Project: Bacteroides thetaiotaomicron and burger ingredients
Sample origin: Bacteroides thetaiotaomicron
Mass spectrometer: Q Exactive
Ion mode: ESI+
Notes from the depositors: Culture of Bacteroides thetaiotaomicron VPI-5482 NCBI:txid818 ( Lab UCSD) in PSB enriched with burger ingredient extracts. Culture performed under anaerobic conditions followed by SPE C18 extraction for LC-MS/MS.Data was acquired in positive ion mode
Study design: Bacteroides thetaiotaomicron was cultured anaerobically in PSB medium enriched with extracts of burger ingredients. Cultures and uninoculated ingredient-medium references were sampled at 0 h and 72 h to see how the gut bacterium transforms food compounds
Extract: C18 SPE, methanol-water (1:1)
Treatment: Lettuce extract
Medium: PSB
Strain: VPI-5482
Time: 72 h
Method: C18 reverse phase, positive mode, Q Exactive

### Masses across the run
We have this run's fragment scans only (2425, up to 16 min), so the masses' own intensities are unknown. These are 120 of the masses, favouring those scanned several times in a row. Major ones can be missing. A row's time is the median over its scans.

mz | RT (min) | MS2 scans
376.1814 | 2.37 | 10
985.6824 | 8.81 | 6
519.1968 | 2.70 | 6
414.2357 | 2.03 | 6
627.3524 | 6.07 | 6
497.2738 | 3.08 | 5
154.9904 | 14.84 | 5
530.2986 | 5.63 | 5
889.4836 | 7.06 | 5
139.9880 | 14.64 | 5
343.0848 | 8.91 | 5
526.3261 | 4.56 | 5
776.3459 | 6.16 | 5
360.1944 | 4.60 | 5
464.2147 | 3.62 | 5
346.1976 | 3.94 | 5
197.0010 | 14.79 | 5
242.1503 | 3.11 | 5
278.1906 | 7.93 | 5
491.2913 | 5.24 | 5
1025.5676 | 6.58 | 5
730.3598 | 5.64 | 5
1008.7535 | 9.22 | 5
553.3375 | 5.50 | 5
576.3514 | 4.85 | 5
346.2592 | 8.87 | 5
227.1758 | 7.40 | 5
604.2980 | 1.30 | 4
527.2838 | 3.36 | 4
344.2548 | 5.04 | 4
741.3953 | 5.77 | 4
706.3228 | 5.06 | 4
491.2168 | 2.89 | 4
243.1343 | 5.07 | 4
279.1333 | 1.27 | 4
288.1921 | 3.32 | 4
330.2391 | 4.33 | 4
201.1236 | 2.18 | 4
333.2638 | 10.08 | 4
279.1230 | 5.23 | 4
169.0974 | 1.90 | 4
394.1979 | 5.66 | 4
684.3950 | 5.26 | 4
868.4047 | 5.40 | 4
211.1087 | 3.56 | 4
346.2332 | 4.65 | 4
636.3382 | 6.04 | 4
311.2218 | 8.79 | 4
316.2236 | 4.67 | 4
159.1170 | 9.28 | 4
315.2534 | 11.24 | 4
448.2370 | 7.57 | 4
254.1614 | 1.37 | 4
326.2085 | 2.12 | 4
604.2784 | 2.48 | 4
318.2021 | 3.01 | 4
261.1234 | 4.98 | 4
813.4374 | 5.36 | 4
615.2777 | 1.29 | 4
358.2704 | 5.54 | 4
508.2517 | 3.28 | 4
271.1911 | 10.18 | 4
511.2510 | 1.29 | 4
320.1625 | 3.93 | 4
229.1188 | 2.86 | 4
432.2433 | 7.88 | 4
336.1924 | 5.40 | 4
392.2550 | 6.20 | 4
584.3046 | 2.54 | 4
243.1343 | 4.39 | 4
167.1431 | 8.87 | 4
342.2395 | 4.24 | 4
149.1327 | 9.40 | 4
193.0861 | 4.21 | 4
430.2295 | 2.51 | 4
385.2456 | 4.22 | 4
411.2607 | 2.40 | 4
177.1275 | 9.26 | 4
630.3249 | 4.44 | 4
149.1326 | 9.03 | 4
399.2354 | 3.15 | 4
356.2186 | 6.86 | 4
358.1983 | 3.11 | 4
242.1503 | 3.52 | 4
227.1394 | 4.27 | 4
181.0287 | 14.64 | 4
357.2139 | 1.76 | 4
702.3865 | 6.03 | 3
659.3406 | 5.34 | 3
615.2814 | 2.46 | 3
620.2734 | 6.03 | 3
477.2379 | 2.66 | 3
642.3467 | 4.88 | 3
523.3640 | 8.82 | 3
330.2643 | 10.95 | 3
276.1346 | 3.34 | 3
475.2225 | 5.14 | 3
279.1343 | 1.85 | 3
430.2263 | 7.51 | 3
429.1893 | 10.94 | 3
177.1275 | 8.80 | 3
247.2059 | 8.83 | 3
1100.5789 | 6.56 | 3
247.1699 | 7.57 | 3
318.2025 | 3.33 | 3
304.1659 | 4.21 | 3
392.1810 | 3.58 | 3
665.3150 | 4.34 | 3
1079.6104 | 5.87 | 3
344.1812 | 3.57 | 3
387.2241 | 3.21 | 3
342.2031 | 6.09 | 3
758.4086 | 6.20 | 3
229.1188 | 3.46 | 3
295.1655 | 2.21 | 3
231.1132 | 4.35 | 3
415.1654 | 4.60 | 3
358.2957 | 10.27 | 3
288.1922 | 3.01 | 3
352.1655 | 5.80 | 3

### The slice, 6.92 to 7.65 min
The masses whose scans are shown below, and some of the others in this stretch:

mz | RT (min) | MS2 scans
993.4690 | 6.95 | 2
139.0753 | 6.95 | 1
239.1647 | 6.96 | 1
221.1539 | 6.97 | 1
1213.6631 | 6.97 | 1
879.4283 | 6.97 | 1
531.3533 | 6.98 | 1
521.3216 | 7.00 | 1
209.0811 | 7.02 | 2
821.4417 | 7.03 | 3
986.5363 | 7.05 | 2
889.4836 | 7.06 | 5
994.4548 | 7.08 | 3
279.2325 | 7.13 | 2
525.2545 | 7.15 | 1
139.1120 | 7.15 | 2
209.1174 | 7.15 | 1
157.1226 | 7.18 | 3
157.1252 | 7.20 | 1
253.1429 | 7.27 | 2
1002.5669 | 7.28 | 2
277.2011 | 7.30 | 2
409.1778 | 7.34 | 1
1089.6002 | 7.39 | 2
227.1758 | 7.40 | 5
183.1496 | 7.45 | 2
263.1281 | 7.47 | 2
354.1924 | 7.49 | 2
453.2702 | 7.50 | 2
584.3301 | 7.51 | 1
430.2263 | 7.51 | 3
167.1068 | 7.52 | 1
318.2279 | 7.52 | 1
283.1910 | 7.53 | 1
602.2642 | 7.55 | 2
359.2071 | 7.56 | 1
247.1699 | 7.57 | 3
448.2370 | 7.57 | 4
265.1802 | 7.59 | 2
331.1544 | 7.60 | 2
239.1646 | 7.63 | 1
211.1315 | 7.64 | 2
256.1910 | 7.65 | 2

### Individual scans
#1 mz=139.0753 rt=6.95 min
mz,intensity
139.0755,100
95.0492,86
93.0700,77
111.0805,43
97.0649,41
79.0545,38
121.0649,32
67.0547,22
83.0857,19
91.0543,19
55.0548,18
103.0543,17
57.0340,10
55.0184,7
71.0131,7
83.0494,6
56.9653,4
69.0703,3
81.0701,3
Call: The ion is C8H11O2+.
Peak assignments: 139.0755 C8H11O2+ precursor | 121.0649 C8H9O+ (H2O lost) | 111.0805 C7H11O+ (CO lost) | 103.0543 C8H7+ (2 H2O lost) | 97.0649 C6H9O+ (C2H2O lost) | 95.0492 C6H7O+ (C2H4O lost) | 93.0700 C7H9+ (CH2O2 lost) | 91.0543 C7H7+ (CH4O2 lost) | 83.0857 C6H11+ (C2O2 lost) | 83.0494 C5H7O+ (C3H4O lost) | 79.0545 C6H7+ (C2H4O2 lost) | 71.0131 C3H3O2+ (C5H8 lost) | 67.0547 C5H7+ (C3H4O2 lost) | 57.0340 C3H5O+ (C5H6O lost) | 55.0548 C4H7+ (C4H4O2 lost) | 55.0184 C3H3O+ (C5H8O lost)

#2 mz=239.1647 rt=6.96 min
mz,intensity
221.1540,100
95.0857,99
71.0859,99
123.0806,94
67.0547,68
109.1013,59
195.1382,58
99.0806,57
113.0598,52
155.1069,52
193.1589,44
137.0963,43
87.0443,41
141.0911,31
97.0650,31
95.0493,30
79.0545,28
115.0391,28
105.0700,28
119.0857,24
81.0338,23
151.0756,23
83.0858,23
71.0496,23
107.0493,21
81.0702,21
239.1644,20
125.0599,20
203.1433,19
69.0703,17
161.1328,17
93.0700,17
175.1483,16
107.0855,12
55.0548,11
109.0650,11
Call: The ion is C14H23O3+.
Peak assignments: 239.1644 C14H23O3+ precursor | 221.1540 C14H21O2+ (H2O lost) | 203.1433 C14H19O+ (2 H2O lost) | 195.1382 C12H19O2+ (C2H4O lost) | 193.1589 C13H21O+ (CH2O2 lost) | 175.1483 C13H19+ (CH2O2 + H2O lost) | 161.1328 C12H17+ (C2H6O3 lost) | 155.1069 C9H15O2+ (C5H8O lost) | 151.0756 C9H11O2+ (C5H12O lost) | 141.0911 C8H13O2+ (C6H10O lost) | 137.0963 C9H13O+ | 125.0599 C7H9O2+ | 123.0806 C8H11O+ | 119.0857 C9H11+ | 115.0391 C5H7O3+ | 113.0598 C6H9O2+ | 109.1013 C8H13+ | 109.0650 C7H9O+ | 107.0855 C8H11+ | 107.0493 C7H7O+ | 105.0700 C8H9+ | 99.0806 C6H11O+ | 97.0650 C6H9O+ | 95.0857 C7H11+ | 95.0493 C6H7O+ | 93.0700 C7H9+ | 87.0443 C4H7O2+ | 83.0858 C6H11+ | 81.0702 C6H9+ | 81.0338 C5H5O+ | 79.0545 C6H7+ | 71.0859 C5H11+ | 71.0496 C4H7O+ | 69.0703 C5H9+ | 67.0547 C5H7+ | 55.0548 C4H7+

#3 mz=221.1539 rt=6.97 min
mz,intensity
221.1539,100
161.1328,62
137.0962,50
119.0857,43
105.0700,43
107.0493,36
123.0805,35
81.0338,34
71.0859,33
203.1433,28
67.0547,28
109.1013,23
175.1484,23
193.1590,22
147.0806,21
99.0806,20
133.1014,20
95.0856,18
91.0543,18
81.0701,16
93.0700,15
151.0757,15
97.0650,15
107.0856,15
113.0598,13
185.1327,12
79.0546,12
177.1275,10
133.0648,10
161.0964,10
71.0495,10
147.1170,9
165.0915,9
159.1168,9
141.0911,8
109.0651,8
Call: The ion is C14H21O2+.
Peak assignments: 221.1539 C14H21O2+ precursor | 203.1433 C14H19O+ (H2O lost) | 193.1590 C13H21O+ (CO lost) | 185.1327 C14H17+ (2 H2O lost) | 177.1275 C12H17O+ (C2H4O lost) | 175.1484 C13H19+ (CH2O2 lost) | 165.0915 C10H13O2+ (C4H8 lost) | 161.1328 C12H17+ (C2H4O2 lost) | 161.0964 C11H13O+ (C3H8O lost) | 159.1168 C12H15+ (C2H6O2 lost) | 151.0757 C9H11O2+ (C5H10 lost) | 147.1170 C11H15+ (C3H6O2 lost) | 147.0806 C10H11O+ (C4H10O lost) | 141.0911 C8H13O2+ (C6H8 lost) | 137.0962 C9H13O+ (C5H8O lost) | 133.1014 C10H13+ (C4H8O2 lost) | 133.0648 C9H9O+ (C5H12O lost) | 123.0805 C8H11O+ (C6H10O lost) | 119.0857 C9H11+ | 113.0598 C6H9O2+ | 109.1013 C8H13+ | 109.0651 C7H9O+ | 107.0856 C8H11+ | 107.0493 C7H7O+ | 105.0700 C8H9+ | 99.0806 C6H11O+ | 97.0650 C6H9O+ | 95.0856 C7H11+ | 93.0700 C7H9+ | 91.0543 C7H7+ | 81.0701 C6H9+ | 81.0338 C5H5O+ | 79.0546 C6H7+ | 71.0859 C5H11+ | 71.0495 C4H7O+ | 67.0547 C5H7+

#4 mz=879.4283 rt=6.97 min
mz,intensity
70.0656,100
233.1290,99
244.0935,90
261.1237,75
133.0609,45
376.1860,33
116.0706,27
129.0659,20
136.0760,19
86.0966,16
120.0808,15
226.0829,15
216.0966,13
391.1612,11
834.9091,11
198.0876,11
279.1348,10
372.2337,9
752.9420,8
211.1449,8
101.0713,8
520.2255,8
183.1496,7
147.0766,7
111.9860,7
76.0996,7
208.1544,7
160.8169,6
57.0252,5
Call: C43H59N8O12+; most likely C43H58N8O12 as [M+H]+. No structure assigned.
Peak assignments: 261.1237 C14H17N2O3+ | 233.1290 C13H17N2O2+ | 216.0966 C6H12N6O3+• | 211.1449 C11H19N2O2+ | 208.1544 C9H22NO4+ | 198.0876 C8H12N3O3+ | 183.1496 C10H19N2O+ | 147.0766 C5H11N2O3+ | 136.0760 C8H10NO+ | 133.0609 C4H9N2O3+ | 129.0659 C5H9N2O2+ | 120.0808 C8H10N+ | 116.0706 C5H10NO2+ | 101.0713 C4H9N2O+ | 86.0966 C5H12N+ | 70.0656 C4H8N+

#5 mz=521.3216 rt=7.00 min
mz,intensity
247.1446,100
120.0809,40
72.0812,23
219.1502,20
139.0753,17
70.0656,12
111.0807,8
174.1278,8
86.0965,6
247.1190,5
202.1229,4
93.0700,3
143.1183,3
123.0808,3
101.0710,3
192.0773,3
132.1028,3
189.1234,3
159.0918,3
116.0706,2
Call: Small ions: 174.1278 C12H16N+, 120.0809 C8H10N+, 111.0807 C7H11O+, 86.0965 C5H12N+, 72.0812 C4H10N+, 70.0656 C4H8N+. Commonly read as 120.0809 (phenylalanine immonium), though other structures fit. Formula candidates: C28H45N2O7+ 0.17. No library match.

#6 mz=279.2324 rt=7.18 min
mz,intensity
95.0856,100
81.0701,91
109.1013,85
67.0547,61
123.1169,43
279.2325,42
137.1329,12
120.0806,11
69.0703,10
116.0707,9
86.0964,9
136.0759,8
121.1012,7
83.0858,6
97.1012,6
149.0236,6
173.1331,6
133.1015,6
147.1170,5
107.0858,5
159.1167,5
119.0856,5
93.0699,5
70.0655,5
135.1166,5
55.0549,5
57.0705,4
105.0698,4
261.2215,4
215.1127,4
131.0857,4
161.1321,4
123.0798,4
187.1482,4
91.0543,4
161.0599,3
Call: Formula candidates: C18H31O2+ 0.92. Assuming C18H31O2+: assigned product ions: 261.2215 C18H29O+, 147.1170 C11H15+, 137.1329 C10H17+, 135.1166 C10H15+, 133.1015 C10H13+, 123.1169 C9H15+, 121.1012 C9H13+, 119.0856 C9H11+, 109.1013 C8H13+, 107.0858 C8H11+, 105.0698 C8H9+, 97.1012 C7H13+, 95.0856 C7H11+, 93.0699 C7H9+, 83.0858 C6H11+, 81.0701 C6H9+, 69.0703 C5H9+, 67.0547 C5H7+, 57.0705 C4H9+, 55.0549 C4H7+. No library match.

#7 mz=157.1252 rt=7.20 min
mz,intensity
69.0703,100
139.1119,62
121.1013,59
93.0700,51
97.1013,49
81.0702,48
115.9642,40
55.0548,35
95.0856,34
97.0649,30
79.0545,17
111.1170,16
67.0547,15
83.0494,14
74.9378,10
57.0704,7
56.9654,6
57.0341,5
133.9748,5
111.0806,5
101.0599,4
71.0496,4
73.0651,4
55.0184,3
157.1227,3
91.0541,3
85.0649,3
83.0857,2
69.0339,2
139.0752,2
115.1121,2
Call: Formula: undetermined. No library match.

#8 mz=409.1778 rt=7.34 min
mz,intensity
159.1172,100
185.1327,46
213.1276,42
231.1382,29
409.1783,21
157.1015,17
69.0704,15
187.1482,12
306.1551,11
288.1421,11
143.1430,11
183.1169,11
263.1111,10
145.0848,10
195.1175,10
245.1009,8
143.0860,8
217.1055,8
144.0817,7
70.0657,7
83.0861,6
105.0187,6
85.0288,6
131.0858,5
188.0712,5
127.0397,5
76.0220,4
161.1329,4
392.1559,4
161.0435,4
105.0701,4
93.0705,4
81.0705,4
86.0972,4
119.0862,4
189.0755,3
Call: C20H29N2O5S+; most likely C20H28N2O5S as [M+H]+. No structure assigned. Likely class: Carboxylic acids and derivatives.
Peak assignments: 409.1783 C20H29N2O5S+ precursor | 288.1421 C17H22NOS+ | 263.1111 C15H19O2S+ | 231.1382 C15H19O2+ | 217.1055 C14H17S+ | 213.1276 C15H17O+ | 195.1175 C15H15+ | 188.0712 C11H10NO2+ | 187.1482 C14H19+ | 185.1327 C14H17+ | 183.1169 C14H15+ | 161.1329 C12H17+ | 159.1172 C12H15+ | 157.1015 C12H13+ | 144.0817 C10H10N+ | 143.1430 C9H19O+ | 143.0860 C11H11+ | 131.0858 C10H11+ | 127.0397 C6H7O3+ | 105.0187 C3H5O4+ | 85.0288 C4H5O2+ | 83.0861 C6H11+ | 76.0220 C2H6NS+ | 70.0657 C4H8N+ | 69.0704 C5H9+
Structure candidates for C20H28N2O5S [M+H]+, most likely first: C=C1CCC2C(CSCC(N)C(=O)NCC(=O)O)C(=O)OC2C2C(=C)CCC12 (in silico) (0.12) | something else (0.88)

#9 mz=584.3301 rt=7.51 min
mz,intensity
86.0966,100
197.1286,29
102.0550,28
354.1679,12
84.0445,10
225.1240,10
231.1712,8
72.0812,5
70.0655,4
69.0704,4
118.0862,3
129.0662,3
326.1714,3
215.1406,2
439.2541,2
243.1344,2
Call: C27H46N5O9+; most likely C27H45N5O9 as [M+H]+. No structure assigned.
Peak assignments: 354.1679 C18H26O7+• | 231.1712 C11H23N2O3+ | 225.1240 C11H17N2O3+ | 197.1286 C10H17N2O2+ | 102.0550 C4H8NO2+ | 86.0966 C5H12N+ | 84.0445 C4H6NO+ | 72.0812 C4H10N+ | 70.0655 C4H8N+ | 69.0704 C5H9+
Structure candidates for C27H45N5O9 [M+H]+, most likely first: CCC(C)C(NC(=O)C1CCC(=O)N1)C(=O)NC(CCC(=O)O)C(=O)NC(C(=O)NC(C(=O)O)C(C)C)C(C)CC (in silico) (0.15) | something else (0.85)

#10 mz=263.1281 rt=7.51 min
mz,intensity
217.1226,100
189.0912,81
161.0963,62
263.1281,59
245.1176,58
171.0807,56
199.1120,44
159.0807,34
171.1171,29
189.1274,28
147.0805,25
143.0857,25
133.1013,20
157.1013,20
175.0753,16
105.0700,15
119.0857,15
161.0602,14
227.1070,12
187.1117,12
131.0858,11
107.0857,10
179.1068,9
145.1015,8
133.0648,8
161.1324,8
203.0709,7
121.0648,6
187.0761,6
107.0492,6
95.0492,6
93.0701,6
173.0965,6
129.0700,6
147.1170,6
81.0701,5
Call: C15H19O4+; most likely C15H18O4 as [M+H]+. No structure assigned. Likely class: Prenol lipids.
Peak assignments: 263.1281 C15H19O4+ precursor | 245.1176 C15H17O3+ (H2O lost) | 227.1070 C15H15O2+ (2 H2O lost) | 217.1226 C14H17O2+ (CH2O2 lost) | 203.0709 C12H11O3+ (C3H8O lost) | 199.1120 C14H15O+ (CH2O2 + H2O lost) | 189.1274 C13H17O+ (C2H2O3 lost) | 189.0912 C12H13O2+ (C3H6O2 lost) | 187.1117 C13H15O+ (C2H4O3 lost) | 187.0761 C12H11O2+ (C3H8O2 lost) | 179.1068 C11H15O2+ (C4H4O2 lost) | 175.0753 C11H11O2+ (C4H8O2 lost) | 173.0965 C12H13O+ (C3H6O3 lost) | 171.1171 C13H15+ (C2H4O4 lost) | 171.0807 C12H11O+ (C3H8O3 lost) | 161.1324 C12H17+ | 161.0963 C11H13O+ | 161.0602 C10H9O2+ | 159.0807 C11H11O+ | 157.1013 C12H13+ | 147.1170 C11H15+ | 147.0805 C10H11O+ | 145.1015 C11H13+ | 143.0857 C11H11+ | 133.1013 C10H13+ | 133.0648 C9H9O+ | 131.0858 C10H11+ | 129.0700 C10H9+ | 121.0648 C8H9O+ | 119.0857 C9H11+ | 107.0857 C8H11+ | 107.0492 C7H7O+ | 105.0700 C8H9+ | 95.0492 C6H7O+ | 93.0701 C7H9+ | 81.0701 C6H9+

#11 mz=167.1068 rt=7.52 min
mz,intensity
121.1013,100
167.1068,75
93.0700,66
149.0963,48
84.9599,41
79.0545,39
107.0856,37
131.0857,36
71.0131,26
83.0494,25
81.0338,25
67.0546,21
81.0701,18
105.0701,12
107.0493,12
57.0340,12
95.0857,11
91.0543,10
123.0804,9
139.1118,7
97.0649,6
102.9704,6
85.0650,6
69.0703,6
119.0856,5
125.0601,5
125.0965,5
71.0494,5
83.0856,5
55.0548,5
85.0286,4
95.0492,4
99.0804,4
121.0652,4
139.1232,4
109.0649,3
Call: The ion is C10H15O2+.
Peak assignments: 167.1068 C10H15O2+ precursor | 149.0963 C10H13O+ (H2O lost) | 139.1118 C9H15O+ (CO lost) | 131.0857 C10H11+ (2 H2O lost) | 125.0965 C8H13O+ (C2H2O lost) | 125.0601 C7H9O2+ (C3H6 lost) | 123.0804 C8H11O+ (C2H4O lost) | 121.1013 C9H13+ (CH2O2 lost) | 119.0856 C9H11+ (CH4O2 lost) | 107.0856 C8H11+ (C2H4O2 lost) | 107.0493 C7H7O+ (C3H8O lost) | 105.0701 C8H9+ (C2H6O2 lost) | 97.0649 C6H9O+ (C4H6O lost) | 95.0857 C7H11+ (C3H4O2 lost) | 95.0492 C6H7O+ (C4H8O lost) | 93.0700 C7H9+ (C3H6O2 lost) | 91.0543 C7H7+ (C3H8O2 lost) | 85.0650 C5H9O+ (C5H6O lost) | 85.0286 C4H5O2+ (C6H10 lost) | 83.0856 C6H11+ (C4H4O2 lost) | 83.0494 C5H7O+ (C5H8O lost) | 81.0701 C6H9+ (C4H6O2 lost) | 81.0338 C5H5O+ (C5H10O lost) | 79.0545 C6H7+ (C4H8O2 lost) | 71.0494 C4H7O+ (C6H8O lost) | 71.0131 C3H3O2+ (C7H12 lost) | 69.0703 C5H9+ (C5H6O2 lost) | 67.0546 C5H7+ | 57.0340 C3H5O+ | 55.0548 C4H7+

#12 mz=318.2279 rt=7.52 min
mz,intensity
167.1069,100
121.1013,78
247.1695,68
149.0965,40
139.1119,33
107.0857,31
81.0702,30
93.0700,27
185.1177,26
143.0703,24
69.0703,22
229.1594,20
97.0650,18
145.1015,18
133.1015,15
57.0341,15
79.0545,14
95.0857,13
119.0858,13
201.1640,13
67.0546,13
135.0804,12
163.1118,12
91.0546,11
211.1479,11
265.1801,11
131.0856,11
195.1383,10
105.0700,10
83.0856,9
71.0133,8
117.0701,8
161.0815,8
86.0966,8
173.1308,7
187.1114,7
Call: The ion is C16H32NO5+.
Peak assignments: 265.1801 C16H25O3+ (2 H2O + NH3 lost) | 247.1695 C16H23O2+ | 229.1594 C16H21O+ | 201.1640 C15H21+ | 187.1114 C13H15O+ | 185.1177 C10H17O3+ | 167.1069 C10H15O2+ | 163.1118 C11H15O+ | 161.0815 C7H13O4+ | 149.0965 C10H13O+ | 145.1015 C11H13+ | 143.0703 C7H11O3+ | 139.1119 C9H15O+ | 135.0804 C9H11O+ | 133.1015 C10H13+ | 131.0856 C10H11+ | 121.1013 C9H13+ | 119.0858 C9H11+ | 117.0701 C9H9+ | 107.0857 C8H11+ | 105.0700 C8H9+ | 97.0650 C6H9O+ | 95.0857 C7H11+ | 93.0700 C7H9+ | 91.0546 C7H7+ | 83.0856 C6H11+ | 81.0702 C6H9+ | 79.0545 C6H7+ | 71.0133 C3H3O2+ | 69.0703 C5H9+ | 67.0546 C5H7+ | 57.0341 C3H5O+

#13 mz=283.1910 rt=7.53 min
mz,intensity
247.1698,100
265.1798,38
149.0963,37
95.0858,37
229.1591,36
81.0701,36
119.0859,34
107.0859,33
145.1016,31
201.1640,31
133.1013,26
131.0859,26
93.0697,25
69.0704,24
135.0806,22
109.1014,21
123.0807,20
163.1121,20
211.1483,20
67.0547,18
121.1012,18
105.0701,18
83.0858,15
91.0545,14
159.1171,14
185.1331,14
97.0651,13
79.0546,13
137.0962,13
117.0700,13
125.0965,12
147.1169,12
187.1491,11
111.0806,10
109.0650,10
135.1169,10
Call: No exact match. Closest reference: FA 18:2;O3 ([M+H-H2O]+ 311.2217), shifted by -28.0313 (-C2H4). That gives C16H27O4+. The formula is firmer than the structure.
Peak assignments: 265.1798 C16H25O3+ (H2O lost) | 247.1698 C16H23O2+ (2 H2O lost) | 229.1591 C16H21O+ (3 H2O lost) | 211.1483 C16H19+ | 201.1640 C15H21+ | 163.1121 C11H15O+ | 149.0963 C10H13O+ | 147.1169 C11H15+ | 145.1016 C11H13+ | 137.0962 C9H13O+ | 135.1169 C10H15+ | 135.0806 C9H11O+ | 133.1013 C10H13+ | 131.0859 C10H11+ | 125.0965 C8H13O+ | 123.0807 C8H11O+ | 121.1012 C9H13+ | 119.0859 C9H11+ | 117.0700 C9H9+ | 111.0806 C7H11O+ | 109.1014 C8H13+ | 109.0650 C7H9O+ | 107.0859 C8H11+ | 105.0701 C8H9+ | 97.0651 C6H9O+ | 95.0858 C7H11+ | 93.0697 C7H9+ | 91.0545 C7H7+ | 83.0858 C6H11+ | 81.0701 C6H9+ | 79.0546 C6H7+ | 69.0704 C5H9+ | 67.0547 C5H7+

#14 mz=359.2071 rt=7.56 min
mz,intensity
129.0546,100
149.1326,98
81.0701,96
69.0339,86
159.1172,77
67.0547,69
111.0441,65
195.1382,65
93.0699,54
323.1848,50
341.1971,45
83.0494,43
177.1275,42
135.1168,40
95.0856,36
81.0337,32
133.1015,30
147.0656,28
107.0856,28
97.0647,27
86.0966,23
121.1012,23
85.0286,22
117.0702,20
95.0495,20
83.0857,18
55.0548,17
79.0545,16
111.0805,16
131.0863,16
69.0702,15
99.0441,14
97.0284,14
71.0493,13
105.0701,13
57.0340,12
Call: Formula only (level 4): ion C18H31O7+; adduct uncertain.
Peak assignments: 341.1971 C18H29O6+ (H2O lost) | 323.1848 C18H27O5+ (2 H2O lost) | 195.1382 C12H19O2+ | 177.1275 C12H17O+ | 159.1172 C12H15+ | 149.1326 C11H17+ | 147.0656 C6H11O4+ | 135.1168 C10H15+ | 133.1015 C10H13+ | 131.0863 C10H11+ | 129.0546 C6H9O3+ | 121.1012 C9H13+ | 117.0702 C9H9+ | 111.0805 C7H11O+ | 111.0441 C6H7O2+ | 107.0856 C8H11+ | 105.0701 C8H9+ | 99.0441 C5H7O2+ | 97.0647 C6H9O+ | 97.0284 C5H5O2+ | 95.0856 C7H11+ | 95.0495 C6H7O+ | 93.0699 C7H9+ | 85.0286 C4H5O2+ | 83.0857 C6H11+ | 83.0494 C5H7O+ | 81.0701 C6H9+ | 81.0337 C5H5O+ | 79.0545 C6H7+ | 71.0493 C4H7O+ | 69.0702 C5H9+ | 69.0339 C4H5O+ | 67.0547 C5H7+ | 57.0340 C3H5O+ | 55.0548 C4H7+

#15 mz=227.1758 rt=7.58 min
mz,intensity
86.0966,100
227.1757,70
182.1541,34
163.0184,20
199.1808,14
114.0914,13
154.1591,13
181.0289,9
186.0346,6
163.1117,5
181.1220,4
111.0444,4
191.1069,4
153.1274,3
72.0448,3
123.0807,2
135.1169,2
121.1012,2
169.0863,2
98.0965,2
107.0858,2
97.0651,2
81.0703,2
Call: The ion is C12H23N2O2+. Likely class: Carboxylic acids and derivatives.
Peak assignments: 227.1757 C12H23N2O2+ precursor | 199.1808 C11H23N2O+ (CO lost) | 182.1541 C11H20NO+ (CH3NO lost) | 181.1220 C11H17O2+ (CH6N2 lost) | 163.1117 C11H15O+ | 154.1591 C10H20N+ (C2H3NO2 lost) | 114.0914 C6H12NO+ | 111.0444 C6H7O2+ | 86.0966 C5H12N+

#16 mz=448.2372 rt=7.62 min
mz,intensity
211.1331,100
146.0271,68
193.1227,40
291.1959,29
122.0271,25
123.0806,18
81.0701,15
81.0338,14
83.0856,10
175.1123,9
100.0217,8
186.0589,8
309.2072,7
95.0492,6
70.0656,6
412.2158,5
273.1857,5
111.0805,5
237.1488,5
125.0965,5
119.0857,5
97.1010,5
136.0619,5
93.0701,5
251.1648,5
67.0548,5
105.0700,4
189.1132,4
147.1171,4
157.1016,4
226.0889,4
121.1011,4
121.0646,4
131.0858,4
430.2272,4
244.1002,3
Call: C21H38NO7S+; most likely C21H37NO7S as [M+H]+. No structure assigned.
Peak assignments: 412.2158 C21H34NO5S+ (2 H2O lost) | 309.2072 C18H29O4+ | 291.1959 C18H27O3+ | 273.1857 C18H25O2+ | 251.1648 C15H23O3+ | 237.1488 C14H21O3+ | 211.1331 C12H19O3+ | 193.1227 C12H17O2+ | 189.1132 C9H17O4+ | 186.0589 C8H12NO2S+ | 175.1123 C12H15O+ | 147.1171 C11H15+ | 146.0271 C5H8NO2S+ | 125.0965 C8H13O+ | 123.0806 C8H11O+ | 122.0271 C3H8NO2S+ | 119.0857 C9H11+ | 111.0805 C7H11O+ | 105.0700 C8H9+ | 100.0217 C4H6NS+ | 97.1010 C7H13+ | 95.0492 C6H7O+ | 93.0701 C7H9+ | 83.0856 C6H11+ | 81.0701 C6H9+ | 81.0338 C5H5O+ | 70.0656 C4H8N+ | 67.0548 C5H7+

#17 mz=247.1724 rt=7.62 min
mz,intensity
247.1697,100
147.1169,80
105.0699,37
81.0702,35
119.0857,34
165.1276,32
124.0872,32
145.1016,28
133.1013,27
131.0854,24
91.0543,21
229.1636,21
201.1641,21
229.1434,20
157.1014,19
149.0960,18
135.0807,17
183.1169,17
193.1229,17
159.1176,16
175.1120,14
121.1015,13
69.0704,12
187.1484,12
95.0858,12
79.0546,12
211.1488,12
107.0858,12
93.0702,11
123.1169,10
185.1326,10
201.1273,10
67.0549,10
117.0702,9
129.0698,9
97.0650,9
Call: The ion is C16H23O2+.
Peak assignments: 247.1697 C16H23O2+ precursor | 211.1488 C16H19+ (2 H2O lost) | 201.1641 C15H21+ (CH2O2 lost) | 201.1273 C14H17O+ (C2H6O lost) | 193.1229 C12H17O2+ (C4H6 lost) | 187.1484 C14H19+ (C2H4O2 lost) | 185.1326 C14H17+ (C2H6O2 lost) | 183.1169 C14H15+ | 175.1120 C12H15O+ (C4H8O lost) | 165.1276 C11H17O+ (C5H6O lost) | 159.1176 C12H15+ (C4H8O2 lost) | 157.1014 C12H13+ (C4H10O2 lost) | 149.0960 C10H13O+ (C6H10O lost) | 147.1169 C11H15+ | 145.1016 C11H13+ | 135.0807 C9H11O+ | 133.1013 C10H13+ | 131.0854 C10H11+ | 129.0698 C10H9+ | 123.1169 C9H15+ | 121.1015 C9H13+ | 119.0857 C9H11+ | 117.0702 C9H9+ | 107.0858 C8H11+ | 105.0699 C8H9+ | 97.0650 C6H9O+ | 95.0858 C7H11+ | 93.0702 C7H9+ | 91.0543 C7H7+ | 81.0702 C6H9+ | 79.0546 C6H7+ | 69.0704 C5H9+ | 67.0549 C5H7+

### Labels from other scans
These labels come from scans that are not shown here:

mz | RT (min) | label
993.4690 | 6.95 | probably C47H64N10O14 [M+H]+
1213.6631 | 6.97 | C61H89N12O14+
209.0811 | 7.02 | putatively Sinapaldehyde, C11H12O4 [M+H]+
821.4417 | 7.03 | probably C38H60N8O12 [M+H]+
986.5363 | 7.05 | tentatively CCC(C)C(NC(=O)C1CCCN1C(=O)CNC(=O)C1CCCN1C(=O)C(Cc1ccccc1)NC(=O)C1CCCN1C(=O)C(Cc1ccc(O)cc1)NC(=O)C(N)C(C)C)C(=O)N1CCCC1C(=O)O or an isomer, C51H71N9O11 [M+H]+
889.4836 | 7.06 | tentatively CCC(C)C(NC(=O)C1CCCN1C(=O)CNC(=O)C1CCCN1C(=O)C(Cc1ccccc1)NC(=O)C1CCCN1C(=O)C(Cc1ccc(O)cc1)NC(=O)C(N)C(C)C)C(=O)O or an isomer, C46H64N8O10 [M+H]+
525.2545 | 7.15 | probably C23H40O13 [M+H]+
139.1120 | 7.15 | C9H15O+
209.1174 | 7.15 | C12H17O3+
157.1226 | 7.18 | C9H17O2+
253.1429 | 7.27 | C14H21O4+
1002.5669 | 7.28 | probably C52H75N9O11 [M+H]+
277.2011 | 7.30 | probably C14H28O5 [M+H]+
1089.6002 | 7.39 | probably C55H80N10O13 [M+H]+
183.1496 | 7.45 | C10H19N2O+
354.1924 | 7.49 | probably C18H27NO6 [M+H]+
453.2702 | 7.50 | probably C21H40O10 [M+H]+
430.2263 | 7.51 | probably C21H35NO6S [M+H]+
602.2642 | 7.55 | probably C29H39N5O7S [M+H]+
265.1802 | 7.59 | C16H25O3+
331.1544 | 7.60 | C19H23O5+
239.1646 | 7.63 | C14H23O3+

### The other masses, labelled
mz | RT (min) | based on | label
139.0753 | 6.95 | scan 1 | C8H11O2+
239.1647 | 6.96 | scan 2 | C14H23O3+
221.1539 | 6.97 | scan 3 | C14H21O2+
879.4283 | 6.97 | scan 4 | probably C43H58N8O12 [M+H]+
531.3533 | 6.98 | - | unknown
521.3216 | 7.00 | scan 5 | unknown
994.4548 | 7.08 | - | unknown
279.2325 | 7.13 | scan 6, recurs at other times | unknown (perhaps background, or a peak's tail)
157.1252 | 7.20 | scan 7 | unknown
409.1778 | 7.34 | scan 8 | probably C20H28N2O5S [M+H]+
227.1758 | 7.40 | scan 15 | C12H23N2O2+
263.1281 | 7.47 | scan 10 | probably C15H18O4 [M+H]+
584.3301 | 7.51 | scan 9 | probably C27H45N5O9 [M+H]+
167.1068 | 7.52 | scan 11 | C10H15O2+
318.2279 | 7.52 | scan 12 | C16H32NO5+
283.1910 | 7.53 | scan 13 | C16H27O4+
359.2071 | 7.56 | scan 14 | C18H31O7+
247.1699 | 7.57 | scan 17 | C16H23O2+
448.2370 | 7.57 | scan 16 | probably C21H37NO7S [M+H]+
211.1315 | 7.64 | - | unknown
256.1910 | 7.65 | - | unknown